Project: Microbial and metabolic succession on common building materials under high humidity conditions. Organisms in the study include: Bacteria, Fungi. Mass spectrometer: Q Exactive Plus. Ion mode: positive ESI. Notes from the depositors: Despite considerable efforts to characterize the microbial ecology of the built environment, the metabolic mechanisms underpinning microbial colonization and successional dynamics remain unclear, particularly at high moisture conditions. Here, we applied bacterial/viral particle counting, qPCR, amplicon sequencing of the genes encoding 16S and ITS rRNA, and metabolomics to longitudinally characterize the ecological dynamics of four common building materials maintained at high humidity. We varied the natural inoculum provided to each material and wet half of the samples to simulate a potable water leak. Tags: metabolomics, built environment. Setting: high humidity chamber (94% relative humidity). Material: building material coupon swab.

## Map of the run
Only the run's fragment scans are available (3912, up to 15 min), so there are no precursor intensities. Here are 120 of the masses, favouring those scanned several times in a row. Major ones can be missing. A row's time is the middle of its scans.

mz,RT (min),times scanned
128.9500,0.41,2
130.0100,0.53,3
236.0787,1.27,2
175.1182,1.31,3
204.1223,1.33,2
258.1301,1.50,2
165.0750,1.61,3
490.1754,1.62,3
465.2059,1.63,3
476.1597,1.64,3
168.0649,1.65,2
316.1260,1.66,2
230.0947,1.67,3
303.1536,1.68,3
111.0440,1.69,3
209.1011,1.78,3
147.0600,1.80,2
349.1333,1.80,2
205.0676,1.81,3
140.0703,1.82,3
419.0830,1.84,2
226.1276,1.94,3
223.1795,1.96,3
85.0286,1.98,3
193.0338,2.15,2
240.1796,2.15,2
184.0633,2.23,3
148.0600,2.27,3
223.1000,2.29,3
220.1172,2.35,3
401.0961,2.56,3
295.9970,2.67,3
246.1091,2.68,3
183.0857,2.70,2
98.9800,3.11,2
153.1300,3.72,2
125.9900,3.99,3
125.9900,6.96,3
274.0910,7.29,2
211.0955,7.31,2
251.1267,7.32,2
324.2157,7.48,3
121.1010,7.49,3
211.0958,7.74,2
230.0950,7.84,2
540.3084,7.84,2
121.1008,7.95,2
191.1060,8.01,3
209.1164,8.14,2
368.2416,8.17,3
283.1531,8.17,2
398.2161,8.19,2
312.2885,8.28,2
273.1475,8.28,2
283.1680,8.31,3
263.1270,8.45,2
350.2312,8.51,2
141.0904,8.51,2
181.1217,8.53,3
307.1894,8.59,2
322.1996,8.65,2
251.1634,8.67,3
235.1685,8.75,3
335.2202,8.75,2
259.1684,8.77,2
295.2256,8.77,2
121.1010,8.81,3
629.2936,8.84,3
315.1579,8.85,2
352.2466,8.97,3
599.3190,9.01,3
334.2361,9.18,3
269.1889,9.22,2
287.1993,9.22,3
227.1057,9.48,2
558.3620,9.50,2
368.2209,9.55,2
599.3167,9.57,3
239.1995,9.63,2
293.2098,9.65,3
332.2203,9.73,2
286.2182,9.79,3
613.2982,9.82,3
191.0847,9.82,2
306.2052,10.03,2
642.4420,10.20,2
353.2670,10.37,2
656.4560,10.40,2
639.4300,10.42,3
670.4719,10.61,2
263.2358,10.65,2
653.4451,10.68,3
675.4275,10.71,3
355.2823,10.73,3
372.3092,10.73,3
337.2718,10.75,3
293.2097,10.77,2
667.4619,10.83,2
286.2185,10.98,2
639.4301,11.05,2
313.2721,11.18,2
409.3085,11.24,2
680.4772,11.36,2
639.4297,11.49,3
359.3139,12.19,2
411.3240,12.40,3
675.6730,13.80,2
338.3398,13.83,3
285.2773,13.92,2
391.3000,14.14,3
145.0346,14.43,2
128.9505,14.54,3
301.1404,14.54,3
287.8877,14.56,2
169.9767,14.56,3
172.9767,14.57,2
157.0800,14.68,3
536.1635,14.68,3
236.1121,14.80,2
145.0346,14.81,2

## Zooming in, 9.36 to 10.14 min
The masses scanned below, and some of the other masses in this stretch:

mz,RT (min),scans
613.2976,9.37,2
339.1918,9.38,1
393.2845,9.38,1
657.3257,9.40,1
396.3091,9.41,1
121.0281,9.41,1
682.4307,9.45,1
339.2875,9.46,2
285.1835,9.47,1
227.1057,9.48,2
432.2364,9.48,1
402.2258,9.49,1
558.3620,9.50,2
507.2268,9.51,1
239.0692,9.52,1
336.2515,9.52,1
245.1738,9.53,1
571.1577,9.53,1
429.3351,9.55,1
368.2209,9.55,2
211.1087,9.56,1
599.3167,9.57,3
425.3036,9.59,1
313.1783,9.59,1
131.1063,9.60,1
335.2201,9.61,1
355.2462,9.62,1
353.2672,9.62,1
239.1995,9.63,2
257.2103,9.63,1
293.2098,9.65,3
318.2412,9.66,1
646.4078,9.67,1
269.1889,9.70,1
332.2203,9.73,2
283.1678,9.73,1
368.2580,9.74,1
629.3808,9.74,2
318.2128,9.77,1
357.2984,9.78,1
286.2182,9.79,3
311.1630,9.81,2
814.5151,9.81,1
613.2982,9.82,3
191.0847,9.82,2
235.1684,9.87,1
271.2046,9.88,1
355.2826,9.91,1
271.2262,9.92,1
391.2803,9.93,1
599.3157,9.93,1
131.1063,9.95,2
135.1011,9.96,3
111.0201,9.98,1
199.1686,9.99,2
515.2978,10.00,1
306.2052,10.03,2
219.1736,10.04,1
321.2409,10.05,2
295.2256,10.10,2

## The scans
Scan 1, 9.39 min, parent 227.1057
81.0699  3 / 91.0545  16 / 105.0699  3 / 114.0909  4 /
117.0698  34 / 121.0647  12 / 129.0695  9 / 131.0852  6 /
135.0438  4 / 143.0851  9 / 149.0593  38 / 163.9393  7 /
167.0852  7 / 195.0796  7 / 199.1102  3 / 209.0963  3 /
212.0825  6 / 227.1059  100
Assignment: Ion formula C15H15O2+; adduct and structure open. Confidence 1.00.
Fragment ions: 227.1059: C15H15O2+ precursor; 212.0825: C14H12O2+•; 209.0963: C15H13O+ loss of H2O; 195.0796: C14H11O+ loss of CH4O; 167.0852: C13H11+ loss of C2H4O2; 149.0593: C9H9O2+ loss of C6H6; 143.0851: C11H11+ loss of C4H4O2; 135.0438: C8H7O2+ loss of C7H8; 131.0852: C10H11+ loss of C5H4O2; 129.0695: C10H9+ loss of C5H6O2; 121.0647: C8H9O+; 117.0698: C9H9+; 105.0699: C8H9+; 91.0545: C7H7+; 81.0699: C6H9+

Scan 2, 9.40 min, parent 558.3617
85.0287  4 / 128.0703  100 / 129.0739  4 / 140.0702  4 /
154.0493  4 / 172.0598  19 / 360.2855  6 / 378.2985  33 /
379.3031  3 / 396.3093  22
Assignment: C29H52NO9+; most likely C29H51NO9 as [M+H]+. No structure assigned. Confidence 0.99.
Fragment ions: 396.3093: C23H42NO4+; 378.2985: C23H40NO3+; 172.0598: C7H10NO4+; 154.0493: C7H8NO3+; 140.0702: C7H10NO2+; 128.0703: C6H10NO2+

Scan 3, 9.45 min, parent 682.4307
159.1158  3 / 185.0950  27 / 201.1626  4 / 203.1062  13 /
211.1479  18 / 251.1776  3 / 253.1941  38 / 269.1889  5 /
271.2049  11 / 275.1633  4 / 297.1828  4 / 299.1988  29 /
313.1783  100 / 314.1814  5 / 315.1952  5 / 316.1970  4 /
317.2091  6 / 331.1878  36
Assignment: Best ion formula, uncertain: C40H60NO8+. This scan alone may not settle the call. Confidence 0.63.
Fragment ions: 315.1952: C20H27O3+; 313.1783: C20H25O3+; 271.2049: C19H27O+; 269.1889: C19H25O+; 253.1941: C19H25+; 211.1479: C16H19+; 203.1062: C13H15O2+; 185.0950: C13H13O+

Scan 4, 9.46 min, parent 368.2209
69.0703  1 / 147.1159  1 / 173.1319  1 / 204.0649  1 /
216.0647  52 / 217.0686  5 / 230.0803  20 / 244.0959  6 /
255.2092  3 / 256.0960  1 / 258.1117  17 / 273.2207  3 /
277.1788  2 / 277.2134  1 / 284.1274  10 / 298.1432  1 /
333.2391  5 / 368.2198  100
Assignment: Ion formula C23H30NO3+; adduct and structure open. Confidence 0.94.
Fragment ions: 368.2198: C23H30NO3+ precursor; 284.1274: C17H18NO3+ loss of C6H12; 258.1117: C15H16NO3+; 244.0959: C14H14NO3+; 230.0803: C13H12NO3+; 216.0647: C12H10NO3+

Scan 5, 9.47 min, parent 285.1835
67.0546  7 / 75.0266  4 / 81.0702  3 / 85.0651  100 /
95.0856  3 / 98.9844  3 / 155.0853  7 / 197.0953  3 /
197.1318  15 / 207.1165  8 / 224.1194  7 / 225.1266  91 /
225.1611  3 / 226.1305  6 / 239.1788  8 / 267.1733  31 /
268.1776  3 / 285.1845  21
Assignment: Ion formula C19H25O2+; adduct and structure open. Confidence 1.00.
Fragment ions: 285.1845: C19H25O2+ precursor; 267.1733: C19H23O+ loss of H2O; 239.1788: C18H23+ loss of CH2O2; 225.1266: C16H17O+ loss of C3H8O; 207.1165: C16H15+; 197.1318: C15H17+ loss of C4H8O2; 155.0853: C12H11+; 85.0651: C5H9O+; 67.0546: C5H7+

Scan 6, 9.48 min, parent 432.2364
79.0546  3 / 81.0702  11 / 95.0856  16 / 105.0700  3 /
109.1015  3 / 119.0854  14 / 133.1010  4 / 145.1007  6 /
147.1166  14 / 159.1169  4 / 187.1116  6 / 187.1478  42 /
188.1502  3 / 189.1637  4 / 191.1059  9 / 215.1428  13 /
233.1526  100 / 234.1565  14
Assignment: C24H34NO6+; most likely C24H30O6 as [M+NH4]+. No structure assigned. Confidence 0.98.
Fragment ions: 233.1526: C15H21O2+; 215.1428: C15H19O+; 191.1059: C12H15O2+; 189.1637: C14H21+; 187.1478: C14H19+; 187.1116: C13H15O+; 147.1166: C11H15+; 145.1007: C11H13+; 133.1010: C10H13+; 119.0854: C9H11+; 95.0856: C7H11+; 81.0702: C6H9+

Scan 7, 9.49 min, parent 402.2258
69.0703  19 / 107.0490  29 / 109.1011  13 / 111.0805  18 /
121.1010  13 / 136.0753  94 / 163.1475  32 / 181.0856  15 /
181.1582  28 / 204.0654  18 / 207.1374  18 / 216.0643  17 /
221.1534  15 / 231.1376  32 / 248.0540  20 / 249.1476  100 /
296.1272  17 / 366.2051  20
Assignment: C23H32NO5+; most likely C23H31NO5 as [M+H]+. No structure assigned. Confidence 0.89.
Candidates for C23H31NO5 [M+H]+, with the chance of each: CCC=C(C)CC(C)CC(C)C(O)=C1C(=O)NC(C(O)c2ccc(O)cc2)C1=O, p=0.43; something else, p=0.57
Fragment ions: 366.2051: C23H28NO3+ loss of 2 H2O; 249.1476: C15H21O3+; 248.0540: C12H10NO5+; 231.1376: C15H19O2+; 221.1534: C14H21O2+; 216.0643: C12H10NO3+; 207.1374: C13H19O2+; 204.0654: C11H10NO3+; 181.1582: C12H21O+; 181.0856: C10H13O3+; 163.1475: C12H19+; 136.0753: C8H10NO+; 121.1010: C9H13+; 111.0805: C7H11O+; 109.1011: C8H13+; 107.0490: C7H7O+; 69.0703: C5H9+

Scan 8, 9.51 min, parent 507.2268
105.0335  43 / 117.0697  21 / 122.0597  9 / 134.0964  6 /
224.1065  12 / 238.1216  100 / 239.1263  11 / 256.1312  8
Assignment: Neutral formula C32H30N2O4 ([M+H]+); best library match Asperphenamate, SMILES O=C(NC(COC(=O)C(Cc1ccccc1)NC(=O)c1ccccc1)Cc1ccccc1)c1ccccc1.
Fragment ions: 238.1216: C16H16NO+ (piece *CC(Cc1ccccc1)NC(=O)c1ccccc1); 224.1065: C15H14NO+ (piece *C(Cc1ccccc1)NC(=O)c1ccccc1); 134.0964: C9H12N+; 122.0597: C7H8NO+ (piece *NC(=O)c1ccccc1); 117.0697: C9H9+; 105.0335: C7H5O+ benzoyl

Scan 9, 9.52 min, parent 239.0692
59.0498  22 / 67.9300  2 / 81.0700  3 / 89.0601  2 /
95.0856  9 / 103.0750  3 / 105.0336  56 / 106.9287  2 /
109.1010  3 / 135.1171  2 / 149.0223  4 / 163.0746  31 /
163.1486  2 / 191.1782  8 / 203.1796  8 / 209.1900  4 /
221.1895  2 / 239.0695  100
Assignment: Ion formula C15H11O3+; adduct and structure open.

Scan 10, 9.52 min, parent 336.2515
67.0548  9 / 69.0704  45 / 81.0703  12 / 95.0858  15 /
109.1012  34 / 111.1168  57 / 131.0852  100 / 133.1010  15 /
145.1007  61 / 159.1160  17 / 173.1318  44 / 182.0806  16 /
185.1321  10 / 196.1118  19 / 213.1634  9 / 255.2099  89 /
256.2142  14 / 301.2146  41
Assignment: Ion formula C20H34NO3+; adduct and structure open. Confidence 1.00.
Fragment ions: 301.2146: C20H29O2+ loss of H2O + NH3; 255.2099: C19H27+; 182.0806: C9H12NO3+; 173.1318: C13H17+; 159.1160: C12H15+; 145.1007: C11H13+; 133.1010: C10H13+; 131.0852: C10H11+; 111.1168: C8H15+; 109.1012: C8H13+; 95.0858: C7H11+; 81.0703: C6H9+; 69.0704: C5H9+; 67.0548: C5H7+

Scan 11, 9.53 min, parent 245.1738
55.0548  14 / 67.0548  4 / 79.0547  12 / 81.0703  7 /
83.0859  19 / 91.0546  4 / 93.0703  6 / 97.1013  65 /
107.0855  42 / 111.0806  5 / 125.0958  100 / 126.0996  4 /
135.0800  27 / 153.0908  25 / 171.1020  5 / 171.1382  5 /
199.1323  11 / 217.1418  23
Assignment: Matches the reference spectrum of Diethyl azelate. Formula C13H24O4, ion [M+H]+, structure CCOC(=O)CCCCCCCC(=O)OCC.
Fragment ions: 199.1323: C11H19O3+ loss of C2H6O; 171.1382: C10H19O2+ (piece *CCCCCCCC(=O)OCC); 171.1020: C9H15O3+ loss of C4H10O; 125.0958: C8H13O+; 111.0806: C7H11O+; 107.0855: C8H11+; 97.1013: C7H13+; 93.0703: C7H9+; 91.0546: C7H7+; 83.0859: C6H11+; 81.0703: C6H9+

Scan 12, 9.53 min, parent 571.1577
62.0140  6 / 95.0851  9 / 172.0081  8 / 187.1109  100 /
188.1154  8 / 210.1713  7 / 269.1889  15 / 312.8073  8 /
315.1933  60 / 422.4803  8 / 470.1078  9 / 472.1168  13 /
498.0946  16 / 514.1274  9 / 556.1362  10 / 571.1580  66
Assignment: Best ion formula, uncertain: C32H27O10+. Another ion of the same compound would help confirm this. Confidence 0.61.
Fragment ions: 571.1580: C32H27O10+ precursor; 556.1362: C31H24O10+•; 498.0946: C28H18O9+•; 472.1168: C27H20O8+•; 187.1109: C13H15O+; 95.0851: C7H11+

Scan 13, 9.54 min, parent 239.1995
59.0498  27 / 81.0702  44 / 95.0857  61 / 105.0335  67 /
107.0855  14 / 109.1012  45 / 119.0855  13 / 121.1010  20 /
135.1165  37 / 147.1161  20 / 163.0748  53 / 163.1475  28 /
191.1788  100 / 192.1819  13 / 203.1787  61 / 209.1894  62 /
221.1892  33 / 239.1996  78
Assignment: C15H27O2+; most likely C15H26O2 as [M+H]+. No structure assigned. Confidence 0.87.
Fragment ions: 239.1996: C15H27O2+ precursor; 221.1892: C15H25O+ loss of H2O; 209.1894: C14H25O+ loss of CH2O; 203.1787: C15H23+ loss of 2 H2O; 191.1788: C14H23+ loss of CH4O2; 163.1475: C12H19+ loss of C3H8O2; 135.1165: C10H15+; 121.1010: C9H13+; 119.0855: C9H11+; 109.1012: C8H13+; 107.0855: C8H11+; 95.0857: C7H11+; 81.0702: C6H9+; 59.0498: C3H7O+

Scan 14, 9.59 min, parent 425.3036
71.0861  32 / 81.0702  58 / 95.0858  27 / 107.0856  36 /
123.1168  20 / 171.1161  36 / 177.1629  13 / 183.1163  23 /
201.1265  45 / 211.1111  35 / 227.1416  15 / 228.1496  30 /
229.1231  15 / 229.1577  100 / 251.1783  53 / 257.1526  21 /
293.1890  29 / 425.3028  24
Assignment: Ion formula C28H41O3+; adduct and structure open. This scan alone may not settle the call. Confidence 0.91.
Fragment ions: 425.3028: C28H41O3+ precursor; 293.1890: C21H25O+; 257.1526: C17H21O2+; 251.1783: C19H23+; 229.1577: C16H21O+; 229.1231: C15H17O2+; 228.1496: C16H20O+•; 211.1111: C15H15O+; 201.1265: C14H17O+; 183.1163: C14H15+; 177.1629: C13H21+; 171.1161: C13H15+; 123.1168: C9H15+; 107.0856: C8H11+; 95.0858: C7H11+; 81.0702: C6H9+; 71.0861: C5H11+

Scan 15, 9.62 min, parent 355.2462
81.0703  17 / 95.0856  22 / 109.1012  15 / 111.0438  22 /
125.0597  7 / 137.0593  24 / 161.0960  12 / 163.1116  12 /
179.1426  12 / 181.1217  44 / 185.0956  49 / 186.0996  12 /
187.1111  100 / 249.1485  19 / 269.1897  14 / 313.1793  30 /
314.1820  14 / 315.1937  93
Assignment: Best ion formula, uncertain: C20H35O5+. Confidence 0.78.
Fragment ions: 269.1897: C19H25O+; 187.1111: C13H15O+; 185.0956: C13H13O+; 181.1217: C11H17O2+; 179.1426: C12H19O+; 163.1116: C11H15O+; 161.0960: C11H13O+; 137.0593: C8H9O2+; 125.0597: C7H9O2+; 111.0438: C6H7O2+; 109.1012: C8H13+; 95.0856: C7H11+; 81.0703: C6H9+

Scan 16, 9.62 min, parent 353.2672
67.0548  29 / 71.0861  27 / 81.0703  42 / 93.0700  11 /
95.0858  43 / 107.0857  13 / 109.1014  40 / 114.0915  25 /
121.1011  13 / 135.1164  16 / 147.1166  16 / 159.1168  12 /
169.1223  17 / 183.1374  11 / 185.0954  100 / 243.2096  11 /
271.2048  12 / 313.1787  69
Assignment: C21H37O4+; most likely C21H36O4 as [M+H]+. No structure assigned. Confidence 0.84.
Candidates for C21H36O4 [M+H]+, with the chance of each: COC(=O)CCC1CCC(CC2CCC(CCC(=O)OC)CC2)CC1, p=0.07; something else, p=0.93
Fragment ions: 271.2048: C19H27O+; 243.2096: C18H27+; 185.0954: C13H13O+; 183.1374: C11H19O2+; 169.1223: C10H17O2+; 159.1168: C12H15+; 147.1166: C11H15+; 135.1164: C10H15+; 121.1011: C9H13+; 109.1014: C8H13+; 107.0857: C8H11+; 95.0858: C7H11+; 93.0700: C7H9+; 81.0703: C6H9+; 71.0861: C5H11+; 67.0548: C5H7+

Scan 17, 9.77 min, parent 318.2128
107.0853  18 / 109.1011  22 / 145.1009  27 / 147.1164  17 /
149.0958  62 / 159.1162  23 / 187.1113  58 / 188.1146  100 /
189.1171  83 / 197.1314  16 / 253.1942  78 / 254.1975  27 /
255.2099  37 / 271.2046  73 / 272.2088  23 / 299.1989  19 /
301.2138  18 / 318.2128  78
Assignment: Fragments with one fitting formula: 147.1164 C11H15+, 109.1011 C8H13+, 107.0853 C8H11+.

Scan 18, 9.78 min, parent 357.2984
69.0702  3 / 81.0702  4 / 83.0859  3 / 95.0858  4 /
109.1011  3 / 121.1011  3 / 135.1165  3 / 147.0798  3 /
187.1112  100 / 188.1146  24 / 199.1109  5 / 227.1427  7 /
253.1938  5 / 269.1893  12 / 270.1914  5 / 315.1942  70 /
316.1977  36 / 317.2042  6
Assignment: Best ion formula, uncertain: C21H41O4+. Much of the strong signal is not assigned to this ion.

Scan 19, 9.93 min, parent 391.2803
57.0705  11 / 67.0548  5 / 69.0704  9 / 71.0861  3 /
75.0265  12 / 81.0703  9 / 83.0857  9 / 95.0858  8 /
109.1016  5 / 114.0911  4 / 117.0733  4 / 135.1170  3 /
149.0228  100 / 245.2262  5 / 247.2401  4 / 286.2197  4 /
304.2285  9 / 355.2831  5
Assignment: Best ion formula, uncertain: C22H40NaO4+.

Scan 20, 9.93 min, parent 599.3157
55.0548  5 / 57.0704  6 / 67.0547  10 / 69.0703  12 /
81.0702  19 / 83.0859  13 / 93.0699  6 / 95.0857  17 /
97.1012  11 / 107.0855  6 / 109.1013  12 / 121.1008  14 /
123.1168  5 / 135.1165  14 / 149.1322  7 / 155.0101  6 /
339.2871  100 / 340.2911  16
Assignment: Ion formula C27H52O12P+; adduct and structure open.

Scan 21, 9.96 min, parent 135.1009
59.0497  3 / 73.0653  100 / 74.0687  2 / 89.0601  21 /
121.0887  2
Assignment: Ion formula C6H15O3+; adduct and structure open. Confidence 1.00. Likely class: Organooxygen compounds.
Fragment ions: 89.0601: C4H9O2+ loss of C2H6O; 73.0653: C4H9O+ loss of C2H6O2

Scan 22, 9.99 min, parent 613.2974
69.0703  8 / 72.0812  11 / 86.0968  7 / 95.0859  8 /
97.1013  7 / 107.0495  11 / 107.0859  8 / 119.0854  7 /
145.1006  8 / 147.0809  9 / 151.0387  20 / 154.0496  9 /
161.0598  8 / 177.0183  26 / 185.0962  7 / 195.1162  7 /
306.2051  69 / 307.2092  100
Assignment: Fragments with one fitting formula: 154.0496 C7H8NO3+, 145.1006 C11H13+, 119.0854 C9H11+, 107.0859 C8H11+, 107.0495 C7H7O+, 97.1013 C7H13+, 95.0859 C7H11+, 86.0968 C5H12N+, 72.0812 C4H10N+, 69.0703 C5H9+.

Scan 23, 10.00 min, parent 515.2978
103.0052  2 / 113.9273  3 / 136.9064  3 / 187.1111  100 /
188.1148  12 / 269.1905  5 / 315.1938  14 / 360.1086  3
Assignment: Tentatively Cucurbitacin I, CC(C)(O)C=CC(=O)C(C)(O)C1C(O)CC2(C)C3CC=C4C(C=C(O)C(=O)C4(C)C)C3(C)C(=O)CC12C (C30H42O7, [M+H]+). Confidence 0.65.
Candidates for C30H42O7 [M+H]+, with the chance of each: Cucurbitacin I, CC(C)(O)C=CC(=O)C(C)(O)C1C(O)CC2(C)C3CC=C4C(C=C(O)C(=O)C4(C)C)C3(C)C(=O)CC12C, p=0.65; something else, p=0.35
Fragment ions: 315.1938: C20H27O3+; 269.1905: C19H25O+; 187.1111: C13H15O+

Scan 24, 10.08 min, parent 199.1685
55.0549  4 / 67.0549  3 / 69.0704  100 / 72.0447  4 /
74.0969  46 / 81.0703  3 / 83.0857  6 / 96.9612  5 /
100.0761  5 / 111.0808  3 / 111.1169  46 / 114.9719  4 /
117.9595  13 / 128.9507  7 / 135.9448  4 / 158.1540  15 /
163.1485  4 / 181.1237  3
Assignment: C12H23O2+; most likely C12H22O2 as [M+H]+. No structure assigned. Confidence 0.95.
Fragment ions: 111.1169: C8H15+ loss of C4H8O2; 83.0857: C6H11+; 69.0704: C5H9+; 55.0549: C4H7+

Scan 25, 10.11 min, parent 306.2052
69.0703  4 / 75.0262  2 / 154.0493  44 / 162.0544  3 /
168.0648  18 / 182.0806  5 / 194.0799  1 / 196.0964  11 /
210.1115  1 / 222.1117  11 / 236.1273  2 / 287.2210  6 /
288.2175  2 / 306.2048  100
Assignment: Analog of 2-hydroxy-6,6a,8,10-tetramethyl-6,7,8,9,10,10a-hexahydroisochromeno[4,3-c]pyridin-1-one (CC1CC(C)C2c3c(ccn(O)c3=O)OC(C)C2(C)C1); mass difference +28.0313, +C2H4. So [M+H]+ of C18H27NO3. The formula is firmer than the structure.
Fragment ions: 306.2048: C18H28NO3+ precursor; 236.1273: C13H18NO3+ loss of C5H10; 222.1117: C12H16NO3+ loss of C6H12; 210.1115: C11H16NO3+ loss of C7H12; 196.0964: C10H14NO3+; 182.0806: C9H12NO3+; 168.0648: C8H10NO3+; 162.0544: C9H8NO2+; 154.0493: C7H8NO3+

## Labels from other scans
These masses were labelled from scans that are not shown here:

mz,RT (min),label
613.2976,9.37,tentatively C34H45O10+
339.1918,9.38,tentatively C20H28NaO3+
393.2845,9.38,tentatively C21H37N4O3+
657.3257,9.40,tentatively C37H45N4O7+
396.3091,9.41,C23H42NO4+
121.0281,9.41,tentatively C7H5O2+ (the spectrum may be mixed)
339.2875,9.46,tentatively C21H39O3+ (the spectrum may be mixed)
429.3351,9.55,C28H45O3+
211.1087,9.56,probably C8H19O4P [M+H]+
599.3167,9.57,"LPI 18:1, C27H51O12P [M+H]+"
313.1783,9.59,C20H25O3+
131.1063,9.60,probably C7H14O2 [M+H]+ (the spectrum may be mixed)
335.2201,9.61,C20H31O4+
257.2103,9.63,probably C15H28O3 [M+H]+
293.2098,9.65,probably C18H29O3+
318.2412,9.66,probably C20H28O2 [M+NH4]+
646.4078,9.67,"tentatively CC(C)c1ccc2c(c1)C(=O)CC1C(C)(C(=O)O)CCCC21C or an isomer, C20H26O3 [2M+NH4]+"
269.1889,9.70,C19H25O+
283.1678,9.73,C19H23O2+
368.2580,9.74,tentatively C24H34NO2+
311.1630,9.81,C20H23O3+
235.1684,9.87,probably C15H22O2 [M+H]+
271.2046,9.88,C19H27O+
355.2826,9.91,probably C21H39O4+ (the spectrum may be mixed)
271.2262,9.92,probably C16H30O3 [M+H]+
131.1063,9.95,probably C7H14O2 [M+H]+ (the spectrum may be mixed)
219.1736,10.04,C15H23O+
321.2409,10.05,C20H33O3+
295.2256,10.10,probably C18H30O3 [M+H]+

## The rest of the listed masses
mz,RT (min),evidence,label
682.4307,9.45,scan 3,tentatively C40H60NO8+
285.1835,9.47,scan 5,C19H25O2+
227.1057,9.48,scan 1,C15H15O2+
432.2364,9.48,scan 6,probably C24H30O6 [M+NH4]+
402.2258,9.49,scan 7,probably C23H31NO5 [M+H]+
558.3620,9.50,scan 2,probably C29H51NO9 [M+H]+
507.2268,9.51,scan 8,"putatively Asperphenamate, C32H30N2O4 [M+H]+"
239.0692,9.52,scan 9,probably C15H11O3+
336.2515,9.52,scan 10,C20H34NO3+
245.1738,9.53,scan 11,"putatively Diethyl azelate, C13H24O4 [M+H]+, usually a lab contaminant"
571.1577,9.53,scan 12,tentatively C32H27O10+
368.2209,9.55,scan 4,C23H30NO3+
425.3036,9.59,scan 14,probably C28H41O3+
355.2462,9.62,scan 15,tentatively C20H35O5+
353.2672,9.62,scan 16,probably C21H36O4 [M+H]+
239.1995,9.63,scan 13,probably C15H26O2 [M+H]+
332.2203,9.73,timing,probably [M+NH4]+ of the molecule that gives 646.4078 (tentatively CC(C)c1ccc2c(c1)C(=O)CC1C(C)(C(=O)O)CCCC21C or an isomer)
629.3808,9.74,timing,probably [2M+H]+ of the molecule that gives 646.4078 (tentatively CC(C)c1ccc2c(c1)C(=O)CC1C(C)(C(=O)O)CCCC21C or an isomer)
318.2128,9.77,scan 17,unlabelled
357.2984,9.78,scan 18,tentatively C21H41O4+ (the spectrum may be mixed)
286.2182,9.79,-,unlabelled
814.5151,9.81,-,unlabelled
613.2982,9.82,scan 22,unlabelled
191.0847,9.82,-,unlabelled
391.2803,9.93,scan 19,tentatively C22H40NaO4+
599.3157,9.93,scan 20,probably C27H52O12P+
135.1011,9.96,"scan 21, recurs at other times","C6H15O3+ (perhaps background, or a peak's tail)"
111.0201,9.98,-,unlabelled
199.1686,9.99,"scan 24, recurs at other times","probably C12H22O2 [M+H]+ (perhaps background, or a peak's tail)"
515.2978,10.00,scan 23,"tentatively Cucurbitacin I, C30H42O7 [M+H]+"
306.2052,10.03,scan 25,probably C18H27NO3 [M+H]+

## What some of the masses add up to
- At 9.67 min, 3 masses probably come from one molecule, tentatively CC(C)c1ccc2c(c1)C(=O)CC1C(C)(C(=O)O)CCCC21C or an isomer (C20H26O3): 646.4078 [2M+NH4]+, 332.2203 [M+NH4]+ and 629.3808 [2M+H]+.